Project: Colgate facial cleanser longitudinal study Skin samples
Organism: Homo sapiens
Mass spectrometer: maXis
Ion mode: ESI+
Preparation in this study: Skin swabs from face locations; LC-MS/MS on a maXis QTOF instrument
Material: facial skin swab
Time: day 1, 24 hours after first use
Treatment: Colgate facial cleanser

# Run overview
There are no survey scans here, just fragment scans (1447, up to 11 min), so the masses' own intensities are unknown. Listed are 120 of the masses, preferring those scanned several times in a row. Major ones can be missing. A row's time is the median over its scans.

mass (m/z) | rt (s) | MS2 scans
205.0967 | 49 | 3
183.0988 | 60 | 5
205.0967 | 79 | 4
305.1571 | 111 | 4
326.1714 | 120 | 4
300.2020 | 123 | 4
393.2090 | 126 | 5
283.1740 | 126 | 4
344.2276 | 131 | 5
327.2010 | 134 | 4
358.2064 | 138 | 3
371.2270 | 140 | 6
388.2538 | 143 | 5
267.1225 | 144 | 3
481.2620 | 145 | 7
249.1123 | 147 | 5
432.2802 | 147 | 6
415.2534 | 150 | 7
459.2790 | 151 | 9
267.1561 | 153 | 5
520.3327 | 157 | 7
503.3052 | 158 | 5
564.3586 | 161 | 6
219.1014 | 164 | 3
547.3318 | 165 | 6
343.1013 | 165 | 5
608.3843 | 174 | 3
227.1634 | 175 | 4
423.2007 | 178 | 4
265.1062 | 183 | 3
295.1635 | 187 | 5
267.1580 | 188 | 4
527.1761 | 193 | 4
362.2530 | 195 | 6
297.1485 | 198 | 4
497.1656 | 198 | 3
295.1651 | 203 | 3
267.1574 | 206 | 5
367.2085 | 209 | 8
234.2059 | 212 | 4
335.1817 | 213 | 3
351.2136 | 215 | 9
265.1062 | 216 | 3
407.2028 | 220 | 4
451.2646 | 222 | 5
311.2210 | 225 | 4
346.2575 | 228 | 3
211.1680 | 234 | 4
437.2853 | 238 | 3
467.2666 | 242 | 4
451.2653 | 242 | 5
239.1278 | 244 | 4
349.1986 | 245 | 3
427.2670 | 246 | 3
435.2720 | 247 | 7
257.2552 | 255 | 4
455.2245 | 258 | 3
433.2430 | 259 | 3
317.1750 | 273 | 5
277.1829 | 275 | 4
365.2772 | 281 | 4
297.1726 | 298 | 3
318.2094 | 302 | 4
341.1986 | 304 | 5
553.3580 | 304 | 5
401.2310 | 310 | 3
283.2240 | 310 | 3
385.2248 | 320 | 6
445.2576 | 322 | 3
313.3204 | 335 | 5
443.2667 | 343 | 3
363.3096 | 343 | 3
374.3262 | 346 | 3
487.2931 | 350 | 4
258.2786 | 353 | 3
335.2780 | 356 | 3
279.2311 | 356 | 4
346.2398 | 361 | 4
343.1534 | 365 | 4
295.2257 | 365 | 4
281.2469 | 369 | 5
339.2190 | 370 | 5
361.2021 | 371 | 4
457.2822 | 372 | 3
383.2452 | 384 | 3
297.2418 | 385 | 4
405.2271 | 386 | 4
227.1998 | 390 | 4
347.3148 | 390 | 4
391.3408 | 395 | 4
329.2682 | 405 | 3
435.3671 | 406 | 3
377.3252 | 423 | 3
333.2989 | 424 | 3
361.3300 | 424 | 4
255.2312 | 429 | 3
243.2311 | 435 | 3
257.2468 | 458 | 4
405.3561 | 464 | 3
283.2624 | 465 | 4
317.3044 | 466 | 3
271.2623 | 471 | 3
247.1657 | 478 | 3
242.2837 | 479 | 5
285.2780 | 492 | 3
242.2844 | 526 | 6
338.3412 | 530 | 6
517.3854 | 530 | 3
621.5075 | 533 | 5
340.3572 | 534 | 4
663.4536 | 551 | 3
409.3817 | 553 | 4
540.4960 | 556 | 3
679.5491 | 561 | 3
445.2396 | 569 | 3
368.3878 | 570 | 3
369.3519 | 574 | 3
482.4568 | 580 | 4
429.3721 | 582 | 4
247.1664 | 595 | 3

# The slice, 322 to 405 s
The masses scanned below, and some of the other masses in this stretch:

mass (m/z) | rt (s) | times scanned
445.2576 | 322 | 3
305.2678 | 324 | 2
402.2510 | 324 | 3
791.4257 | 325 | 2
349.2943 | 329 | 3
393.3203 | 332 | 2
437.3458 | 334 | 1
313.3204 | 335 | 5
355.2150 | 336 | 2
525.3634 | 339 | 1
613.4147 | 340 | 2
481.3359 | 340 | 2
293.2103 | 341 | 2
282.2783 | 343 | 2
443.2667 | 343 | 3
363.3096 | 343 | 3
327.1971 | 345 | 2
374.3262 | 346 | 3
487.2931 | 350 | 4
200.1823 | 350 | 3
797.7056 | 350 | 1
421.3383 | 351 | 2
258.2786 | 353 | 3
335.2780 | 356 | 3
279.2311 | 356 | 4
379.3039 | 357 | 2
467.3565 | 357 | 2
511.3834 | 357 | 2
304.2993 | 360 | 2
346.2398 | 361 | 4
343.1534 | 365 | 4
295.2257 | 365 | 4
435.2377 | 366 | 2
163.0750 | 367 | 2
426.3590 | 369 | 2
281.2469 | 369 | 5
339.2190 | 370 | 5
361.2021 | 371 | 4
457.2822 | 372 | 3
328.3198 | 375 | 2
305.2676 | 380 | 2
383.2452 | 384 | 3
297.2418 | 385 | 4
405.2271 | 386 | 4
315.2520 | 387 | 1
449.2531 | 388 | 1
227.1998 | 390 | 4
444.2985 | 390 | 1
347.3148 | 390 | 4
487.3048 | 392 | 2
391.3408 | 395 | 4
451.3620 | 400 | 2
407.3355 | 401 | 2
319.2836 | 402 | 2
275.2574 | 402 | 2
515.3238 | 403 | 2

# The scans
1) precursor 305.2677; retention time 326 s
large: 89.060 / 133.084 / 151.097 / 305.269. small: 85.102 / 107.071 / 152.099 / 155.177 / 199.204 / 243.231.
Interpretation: Assigned product ions: 243.231 C15H31O2+, 151.097 C6H15O4+. Likely formula C17H36O4 ([M+H]+, ion C17H37O4+). Confidence 0.99.
Possible structures for C17H36O4 [M+H]+ (probability):
2-[2-(2-undecoxyethoxy)ethoxy]ethanol, CCCCCCCCCCCOCCOCCOCCO, p=0.60
something else, p=0.40

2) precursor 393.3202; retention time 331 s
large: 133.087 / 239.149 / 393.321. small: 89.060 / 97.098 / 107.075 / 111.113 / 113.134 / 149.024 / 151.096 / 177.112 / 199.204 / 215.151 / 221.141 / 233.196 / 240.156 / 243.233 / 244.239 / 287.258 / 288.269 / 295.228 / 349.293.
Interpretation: Fragments: 243.233 C15H31O2+, 239.149 C10H23O6+, 199.204 C13H27O+. Likely formula C21H44O6 ([M+H]+, ion C21H45O6+). Confidence 0.93.
Possible structures for C21H44O6 [M+H]+ (probability):
2-[2-[2-[2-(2-undecoxyethoxy)ethoxy]ethoxy]ethoxy]ethanol, CCCCCCCCCCCOCCOCCOCCOCCOCCO, p=0.18
CCCCCCCCCC(C)OCCOCCOCCOCCOCCO, p=0.12
something else, p=0.70

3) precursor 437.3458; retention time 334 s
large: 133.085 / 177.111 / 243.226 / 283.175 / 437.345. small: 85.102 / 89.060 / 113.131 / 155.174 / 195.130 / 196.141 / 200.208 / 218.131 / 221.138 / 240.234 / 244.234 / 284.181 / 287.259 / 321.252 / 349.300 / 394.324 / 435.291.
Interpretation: Fragment formulas: 287.259 C17H35O3+, 283.175 C12H27O7+, 177.111 C8H17O4+, 133.085 C6H13O3+. Likely formula C23H48O7 ([M+H]+, ion C23H49O7+). Confidence 0.91. Class: Organooxygen compounds.
Possible structures for C23H48O7 [M+H]+ (probability):
CCCCCCCCCCCOCCOCCOCCOCCOCCOCCO, p=0.40
something else, p=0.60

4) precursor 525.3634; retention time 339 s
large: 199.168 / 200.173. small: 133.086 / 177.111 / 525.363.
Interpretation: Fragment formulas: 199.168 C12H23O2+, 133.086 C6H13O3+. Composition C26H53O10+; not identified further. Confidence 0.99. Class: Fatty Acyls.

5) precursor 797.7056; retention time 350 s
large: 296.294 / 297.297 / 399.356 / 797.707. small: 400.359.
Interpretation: Fragments: 399.356 C23H47N2O3+, 296.294 C19H38NO+. Composition C46H93N4O6+; not identified further. Confidence 0.93. Class: Carboxylic acids and derivatives.

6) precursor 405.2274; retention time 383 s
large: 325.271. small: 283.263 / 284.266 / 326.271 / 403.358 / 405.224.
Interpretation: Mass differences fit SO3 to 325.271. Tentative composition C18H38NaO6S+. Confidence 0.54.
Possible structures for C18H38O6S [M+Na]+ (probability):
2-(2-tetradecoxyethoxy)ethyl hydrogen sulfate, CCCCCCCCCCCCCCOCCOCCOS(=O)(=O)O, p=0.19
something else, p=0.81

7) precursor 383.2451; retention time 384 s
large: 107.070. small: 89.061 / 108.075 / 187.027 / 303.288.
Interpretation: Mass differences fit SO3 to 303.288. Assigned ions: 303.288 C18H39O3+, 187.027 C4H11O6S+, 107.070 C4H11O3+, 89.061 C4H9O2+. Likely 2-(2-tetradecoxyethoxy)ethyl hydrogen sulfate, CCCCCCCCCCCCCCOCCOCCOS(=O)(=O)O or a close isomer (C18H38O6S, [M+H]+). Confidence 0.75.

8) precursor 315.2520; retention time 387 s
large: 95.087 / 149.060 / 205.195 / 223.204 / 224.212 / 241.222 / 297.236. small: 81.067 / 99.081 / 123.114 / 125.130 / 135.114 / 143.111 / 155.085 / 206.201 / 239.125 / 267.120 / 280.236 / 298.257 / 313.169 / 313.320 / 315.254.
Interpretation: Assigned product ions: 223.204 C15H27O+, 205.195 C15H25+, 99.081 C6H11O+. Composition C18H35O4+; not identified further. Possibly formed in the source. Confidence 0.97.

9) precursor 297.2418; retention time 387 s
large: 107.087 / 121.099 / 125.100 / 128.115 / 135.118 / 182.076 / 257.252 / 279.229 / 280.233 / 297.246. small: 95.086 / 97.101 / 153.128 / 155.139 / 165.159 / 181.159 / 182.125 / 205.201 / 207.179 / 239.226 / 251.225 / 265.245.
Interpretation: Fragments with one fitting formula: 135.118 C10H15+, 97.101 C7H13+, 95.086 C7H11+.

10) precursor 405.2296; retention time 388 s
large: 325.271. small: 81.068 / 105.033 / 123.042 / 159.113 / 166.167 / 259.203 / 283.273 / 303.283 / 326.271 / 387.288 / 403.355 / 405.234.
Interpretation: Elutes with scan 7, and the two masses fit one molecule, C18H38O6S, as [M+H]+ there and [M+Na]+ here. So this ion is probably C18H38NaO6S+.
Possible structures for C18H38O6S [M+Na]+ (probability):
2-(2-tetradecoxyethoxy)ethyl hydrogen sulfate, CCCCCCCCCCCCCCOCCOCCOS(=O)(=O)O, p=0.35
something else, p=0.65

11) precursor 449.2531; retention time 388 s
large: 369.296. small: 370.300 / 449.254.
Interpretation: Mass differences fit SO3 to 369.296. Likely 2-[2-(2-tetradecoxyethoxy)ethoxy]ethyl hydrogen sulfate, CCCCCCCCCCCCCCOCCOCCOCCOS(=O)(=O)O or a close isomer (C20H42O7S, [M+Na]+). Confidence 0.79. Class: Organic sulfuric acids and derivatives.

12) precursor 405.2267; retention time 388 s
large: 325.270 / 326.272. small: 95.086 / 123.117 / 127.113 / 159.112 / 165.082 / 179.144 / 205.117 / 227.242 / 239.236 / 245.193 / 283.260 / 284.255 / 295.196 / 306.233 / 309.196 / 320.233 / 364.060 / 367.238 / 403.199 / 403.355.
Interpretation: Elutes with scan 7, and the two masses fit one molecule, C18H38O6S, as [M+H]+ there and [M+Na]+ here. Mass differences fit SO3 to 325.270. Tentatively 2-(2-tetradecoxyethoxy)ethyl hydrogen sulfate, CCCCCCCCCCCCCCOCCOCCOS(=O)(=O)O or a related isomer (C18H38O6S, [M+Na]+). Confidence 0.50. Class: Organic sulfuric acids and derivatives. A better scan would help confirm this.
Possible structures for C18H38O6S [M+Na]+ (probability):
2-(2-tetradecoxyethoxy)ethyl hydrogen sulfate, CCCCCCCCCCCCCCOCCOCCOS(=O)(=O)O, p=0.35
something else, p=0.65

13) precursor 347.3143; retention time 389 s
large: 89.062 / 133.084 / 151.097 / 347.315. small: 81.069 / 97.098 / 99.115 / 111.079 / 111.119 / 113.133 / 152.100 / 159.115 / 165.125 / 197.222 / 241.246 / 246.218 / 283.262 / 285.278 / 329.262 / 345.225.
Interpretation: Likely formula C20H42O4 ([M+H]+, ion C20H43O4+). A better scan would help confirm this. Confidence 0.87.
Possible structures for C20H42O4 [M+H]+ (probability):
2-[2-(2-tetradecoxyethoxy)ethoxy]ethanol, CCCCCCCCCCCCCCOCCOCCOCCO, p=0.31
2-[2-(2-tetradecan-7-yloxyethoxy)ethoxy]ethanol, CCCCCCCC(CCCCCC)OCCOCCOCCO, p=0.03
something else, p=0.66

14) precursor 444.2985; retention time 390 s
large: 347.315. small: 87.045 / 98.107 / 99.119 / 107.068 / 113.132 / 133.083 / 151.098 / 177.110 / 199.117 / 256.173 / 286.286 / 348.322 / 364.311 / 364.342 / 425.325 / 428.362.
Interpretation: Appears at about the same time as scan 11, and together they fit one molecule, C20H42O7S, as [M+Na]+ there and [M+NH4]+ here. The ion is then C20H46NO7S+.
Possible structures for C20H42O7S [M+NH4]+ (probability):
2-[2-(2-tetradecoxyethoxy)ethoxy]ethyl hydrogen sulfate, CCCCCCCCCCCCCCOCCOCCOCCOS(=O)(=O)O, p=0.50
something else, p=0.50

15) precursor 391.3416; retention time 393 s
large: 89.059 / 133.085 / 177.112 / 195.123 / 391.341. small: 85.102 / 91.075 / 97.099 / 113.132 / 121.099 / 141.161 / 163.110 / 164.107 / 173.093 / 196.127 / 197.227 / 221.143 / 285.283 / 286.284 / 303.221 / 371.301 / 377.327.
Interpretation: Likely formula C22H46O5 ([M+H]+, ion C22H47O5+). Confidence 0.88. Class: Organooxygen compounds.
Possible structures for C22H46O5 [M+H]+ (probability):
2-[2-[2-(2-tetradecoxyethoxy)ethoxy]ethoxy]ethanol, CCCCCCCCCCCCCCOCCOCCOCCOCCO, p=0.34
something else, p=0.66

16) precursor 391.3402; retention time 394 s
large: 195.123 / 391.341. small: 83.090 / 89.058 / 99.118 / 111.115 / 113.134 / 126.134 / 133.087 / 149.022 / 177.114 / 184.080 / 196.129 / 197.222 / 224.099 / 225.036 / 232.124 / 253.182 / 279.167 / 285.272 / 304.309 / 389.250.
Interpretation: Likely formula C22H46O5 ([M+H]+, ion C22H47O5+). A better scan would help confirm this. Confidence 0.86.
Possible structures for C22H46O5 [M+H]+ (probability):
2-[2-[2-(2-tetradecoxyethoxy)ethoxy]ethoxy]ethanol, CCCCCCCCCCCCCCOCCOCCOCCOCCO, p=0.31
2-[2-[2-(2-tetradecan-6-yloxyethoxy)ethoxy]ethoxy]ethanol, CCCCCCCCC(CCCCC)OCCOCCOCCOCCO, p=0.06
1-[2-[2-[2-(2-heptoxyethoxy)ethoxy]ethoxy]ethoxy]heptane, CCCCCCCOCCOCCOCCOCCOCCCCCCC, p=0.04
1-[2-[2-[2-(2-hexoxyethoxy)ethoxy]ethoxy]ethoxy]octane, CCCCCCCCOCCOCCOCCOCCOCCCCCC, p=0.04
2-[2-[2-(2-tetradecan-7-yloxyethoxy)ethoxy]ethoxy]ethanol, CCCCCCCC(CCCCCC)OCCOCCOCCOCCO, p=0.04
something else, p=0.51

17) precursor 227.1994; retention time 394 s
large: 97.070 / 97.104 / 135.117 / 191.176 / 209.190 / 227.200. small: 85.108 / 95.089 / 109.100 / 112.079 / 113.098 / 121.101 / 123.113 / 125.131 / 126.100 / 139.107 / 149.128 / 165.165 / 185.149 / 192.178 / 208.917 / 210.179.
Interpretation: Mass differences fit H2O to 209.190. Composition C14H27O2+; not identified further. A better scan would help confirm this.

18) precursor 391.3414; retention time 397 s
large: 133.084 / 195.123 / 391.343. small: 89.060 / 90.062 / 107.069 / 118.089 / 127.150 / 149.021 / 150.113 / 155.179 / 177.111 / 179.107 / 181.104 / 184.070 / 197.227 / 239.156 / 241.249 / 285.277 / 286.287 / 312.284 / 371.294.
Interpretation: Likely formula C22H46O5 ([M+H]+, ion C22H47O5+). A better scan would help confirm this. Confidence 0.86.
Possible structures for C22H46O5 [M+H]+ (probability):
2-[2-[2-(2-tetradecoxyethoxy)ethoxy]ethoxy]ethanol, CCCCCCCCCCCCCCOCCOCCOCCOCCO, p=0.31
2-[2-[2-(2-tetradecan-6-yloxyethoxy)ethoxy]ethoxy]ethanol, CCCCCCCCC(CCCCC)OCCOCCOCCOCCO, p=0.06
1-[2-[2-[2-(2-heptoxyethoxy)ethoxy]ethoxy]ethoxy]heptane, CCCCCCCOCCOCCOCCOCCOCCCCCCC, p=0.04
1-[2-[2-[2-(2-hexoxyethoxy)ethoxy]ethoxy]ethoxy]octane, CCCCCCCCOCCOCCOCCOCCOCCCCCC, p=0.04
2-[2-[2-(2-tetradecan-7-yloxyethoxy)ethoxy]ethoxy]ethanol, CCCCCCCC(CCCCCC)OCCOCCOCCOCCO, p=0.04
something else, p=0.51

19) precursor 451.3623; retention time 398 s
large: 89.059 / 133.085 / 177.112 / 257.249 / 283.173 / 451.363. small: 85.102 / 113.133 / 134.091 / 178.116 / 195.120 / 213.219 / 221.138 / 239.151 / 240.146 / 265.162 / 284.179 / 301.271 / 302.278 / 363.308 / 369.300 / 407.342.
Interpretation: Fragments: 283.173 C12H27O7+, 213.219 C14H29O+, 113.133 C8H17+. Level 3: related to the [M+H]+ ion of Laureth-5, CCCCCCCCCCCCOCCOCCOCCOCCOCCO, with +C2H4O (+44.0262 Da). Ion C24H51O7+, neutral C24H50O7. The formula is firmer than the structure.

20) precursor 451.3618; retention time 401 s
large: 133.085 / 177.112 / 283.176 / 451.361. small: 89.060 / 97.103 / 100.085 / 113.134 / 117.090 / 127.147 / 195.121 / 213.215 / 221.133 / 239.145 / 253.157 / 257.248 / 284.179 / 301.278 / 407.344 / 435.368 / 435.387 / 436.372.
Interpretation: Fragments: 283.176 C12H27O7+, 257.248 C16H33O2+, 195.121 C8H19O5+, 127.147 C9H19+, 117.090 C6H13O2+. Likely formula C24H50O7 ([M+H]+, ion C24H51O7+). Confidence 0.86.
Possible structures for C24H50O7 [M+H]+ (probability):
Hexaethylene glycol monododecyl ether, CCCCCCCCCCCCOCCOCCOCCOCCOCCOCCO, p=0.38
CCCCCCCCCCCCC(O)COCCOCCOCCOCCOCCO, p=0.06
CCCCCCCCOCCOCCOCCOCCOCCOCCCCCCO, p=0.03
something else, p=0.53

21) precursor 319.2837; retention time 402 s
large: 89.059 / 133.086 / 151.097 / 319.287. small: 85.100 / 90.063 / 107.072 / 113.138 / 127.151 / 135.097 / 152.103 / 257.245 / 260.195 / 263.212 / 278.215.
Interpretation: Tentative formulas, best first: C18H39O4+, score 0.63. If right, neutral C18H38O4, [M+H]+. If C18H39O4+: fragment formulas: 151.097 C6H15O4+, 85.100 C6H13+. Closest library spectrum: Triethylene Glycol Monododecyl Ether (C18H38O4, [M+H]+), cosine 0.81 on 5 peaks; too weak to name it.

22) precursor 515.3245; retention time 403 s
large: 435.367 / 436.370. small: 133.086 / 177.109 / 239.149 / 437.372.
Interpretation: Mass differences fit SO3 to 435.367. Peaks explained: 435.367 C24H51O6+, 239.149 C10H23O6+, 133.086 C6H13O3+. Tentatively CCCCCCCCCCCCCCOCCOCCOCCOCCOCCOS(=O)(=O)O or a related isomer (C24H50O9S, [M+H]+). Confidence 0.62.

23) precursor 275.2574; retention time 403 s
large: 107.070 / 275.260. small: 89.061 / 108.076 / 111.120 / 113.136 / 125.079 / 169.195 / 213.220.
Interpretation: Tentatively 2-(2-dodecoxyethoxy)ethanol, CCCCCCCCCCCCOCCOCCO or a related isomer (C16H34O3, [M+H]+). A better scan would help confirm this. Confidence 0.62.

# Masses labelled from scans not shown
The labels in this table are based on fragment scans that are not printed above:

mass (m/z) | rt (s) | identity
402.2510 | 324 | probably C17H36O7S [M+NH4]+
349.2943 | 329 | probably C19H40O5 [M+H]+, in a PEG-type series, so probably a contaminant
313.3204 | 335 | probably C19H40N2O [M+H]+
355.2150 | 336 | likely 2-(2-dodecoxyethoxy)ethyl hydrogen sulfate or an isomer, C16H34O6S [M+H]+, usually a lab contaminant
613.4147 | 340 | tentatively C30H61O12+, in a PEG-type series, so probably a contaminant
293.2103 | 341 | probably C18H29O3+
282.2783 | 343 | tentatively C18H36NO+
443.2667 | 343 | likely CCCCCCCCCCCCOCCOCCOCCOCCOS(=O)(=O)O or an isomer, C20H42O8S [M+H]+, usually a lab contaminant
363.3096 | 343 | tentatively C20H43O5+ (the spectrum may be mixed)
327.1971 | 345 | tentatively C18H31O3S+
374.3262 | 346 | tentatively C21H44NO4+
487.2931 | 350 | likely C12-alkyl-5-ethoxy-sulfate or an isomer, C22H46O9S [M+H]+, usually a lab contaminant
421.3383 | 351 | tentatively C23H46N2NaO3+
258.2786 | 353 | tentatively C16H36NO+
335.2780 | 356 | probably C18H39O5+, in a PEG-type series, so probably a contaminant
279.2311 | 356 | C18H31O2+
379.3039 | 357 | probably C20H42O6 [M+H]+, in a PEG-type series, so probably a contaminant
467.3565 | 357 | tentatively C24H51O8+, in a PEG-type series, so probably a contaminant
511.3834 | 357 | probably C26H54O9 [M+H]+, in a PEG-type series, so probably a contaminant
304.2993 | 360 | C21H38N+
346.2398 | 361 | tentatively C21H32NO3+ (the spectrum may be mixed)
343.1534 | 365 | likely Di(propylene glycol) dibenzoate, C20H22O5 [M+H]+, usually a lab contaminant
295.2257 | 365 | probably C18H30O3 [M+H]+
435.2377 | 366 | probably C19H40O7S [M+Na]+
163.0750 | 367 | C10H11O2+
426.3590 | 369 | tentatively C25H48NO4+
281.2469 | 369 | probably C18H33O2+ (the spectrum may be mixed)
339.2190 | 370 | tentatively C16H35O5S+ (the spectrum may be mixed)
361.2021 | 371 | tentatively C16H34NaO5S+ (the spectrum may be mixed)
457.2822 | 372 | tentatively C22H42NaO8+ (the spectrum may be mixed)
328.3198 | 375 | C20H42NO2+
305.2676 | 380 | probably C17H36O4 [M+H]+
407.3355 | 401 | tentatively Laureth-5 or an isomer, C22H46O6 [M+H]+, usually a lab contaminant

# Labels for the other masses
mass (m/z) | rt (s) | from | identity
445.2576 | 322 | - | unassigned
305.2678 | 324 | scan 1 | probably C17H36O4 [M+H]+, in a PEG-type series, so probably a contaminant
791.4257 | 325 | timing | probably [2M+Na]+ of the molecule that gives 402.2510 (C17H36O7S)
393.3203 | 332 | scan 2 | probably C21H44O6 [M+H]+, in a PEG-type series, so probably a contaminant
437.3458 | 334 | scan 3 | probably C23H48O7 [M+H]+, in a PEG-type series, so probably a contaminant
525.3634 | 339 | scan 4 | C26H53O10+, in a PEG-type series, so probably a contaminant
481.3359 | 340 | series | likely a PEG-type polymer or detergent, one of a series with steps of C2H4O
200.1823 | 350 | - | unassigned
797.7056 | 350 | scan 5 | C46H93N4O6+
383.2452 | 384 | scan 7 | likely 2-(2-tetradecoxyethoxy)ethyl hydrogen sulfate or an isomer, C18H38O6S [M+H]+, usually a lab contaminant
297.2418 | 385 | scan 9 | unassigned
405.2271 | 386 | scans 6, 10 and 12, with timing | probably [M+Na]+ of the molecule that gives 383.2452 (C18H38O6S), usually a lab contaminant
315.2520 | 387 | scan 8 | C18H35O4+
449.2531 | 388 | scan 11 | likely 2-[2-(2-tetradecoxyethoxy)ethoxy]ethyl hydrogen sulfate or an isomer, C20H42O7S [M+Na]+, usually a lab contaminant
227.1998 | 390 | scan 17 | probably C14H27O2+
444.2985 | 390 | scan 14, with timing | probably [M+NH4]+ of the molecule that gives 449.2531 (C20H42O7S), usually a lab contaminant
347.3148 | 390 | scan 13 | probably C20H42O4 [M+H]+
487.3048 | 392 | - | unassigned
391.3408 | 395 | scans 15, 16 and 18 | probably C22H46O5 [M+H]+
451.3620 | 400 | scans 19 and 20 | probably C24H50O7 [M+H]+
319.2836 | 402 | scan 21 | unassigned
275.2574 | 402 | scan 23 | tentatively 2-(2-dodecoxyethoxy)ethanol or an isomer, C16H34O3 [M+H]+, usually a lab contaminant
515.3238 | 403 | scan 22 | tentatively CCCCCCCCCCCCCCOCCOCCOCCOCCOCCOS(=O)(=O)O or an isomer, C24H50O9S [M+H]+, usually a lab contaminant

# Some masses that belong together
- At 324 s, 2 masses probably come from one molecule, C17H36O7S: 402.2510 [M+NH4]+ and 791.4257 [2M+Na]+.
- At 384 s, 2 masses probably come from one molecule, likely 2-(2-tetradecoxyethoxy)ethyl hydrogen sulfate or an isomer (C18H38O6S), usually a lab contaminant: 383.2452 [M+H]+ and 405.2271 [M+Na]+.
- At 388 s, 2 masses probably come from one molecule, likely 2-[2-(2-tetradecoxyethoxy)ethoxy]ethyl hydrogen sulfate or an isomer (C20H42O7S), usually a lab contaminant: 449.2531 [M+Na]+ and 444.2985 [M+NH4]+.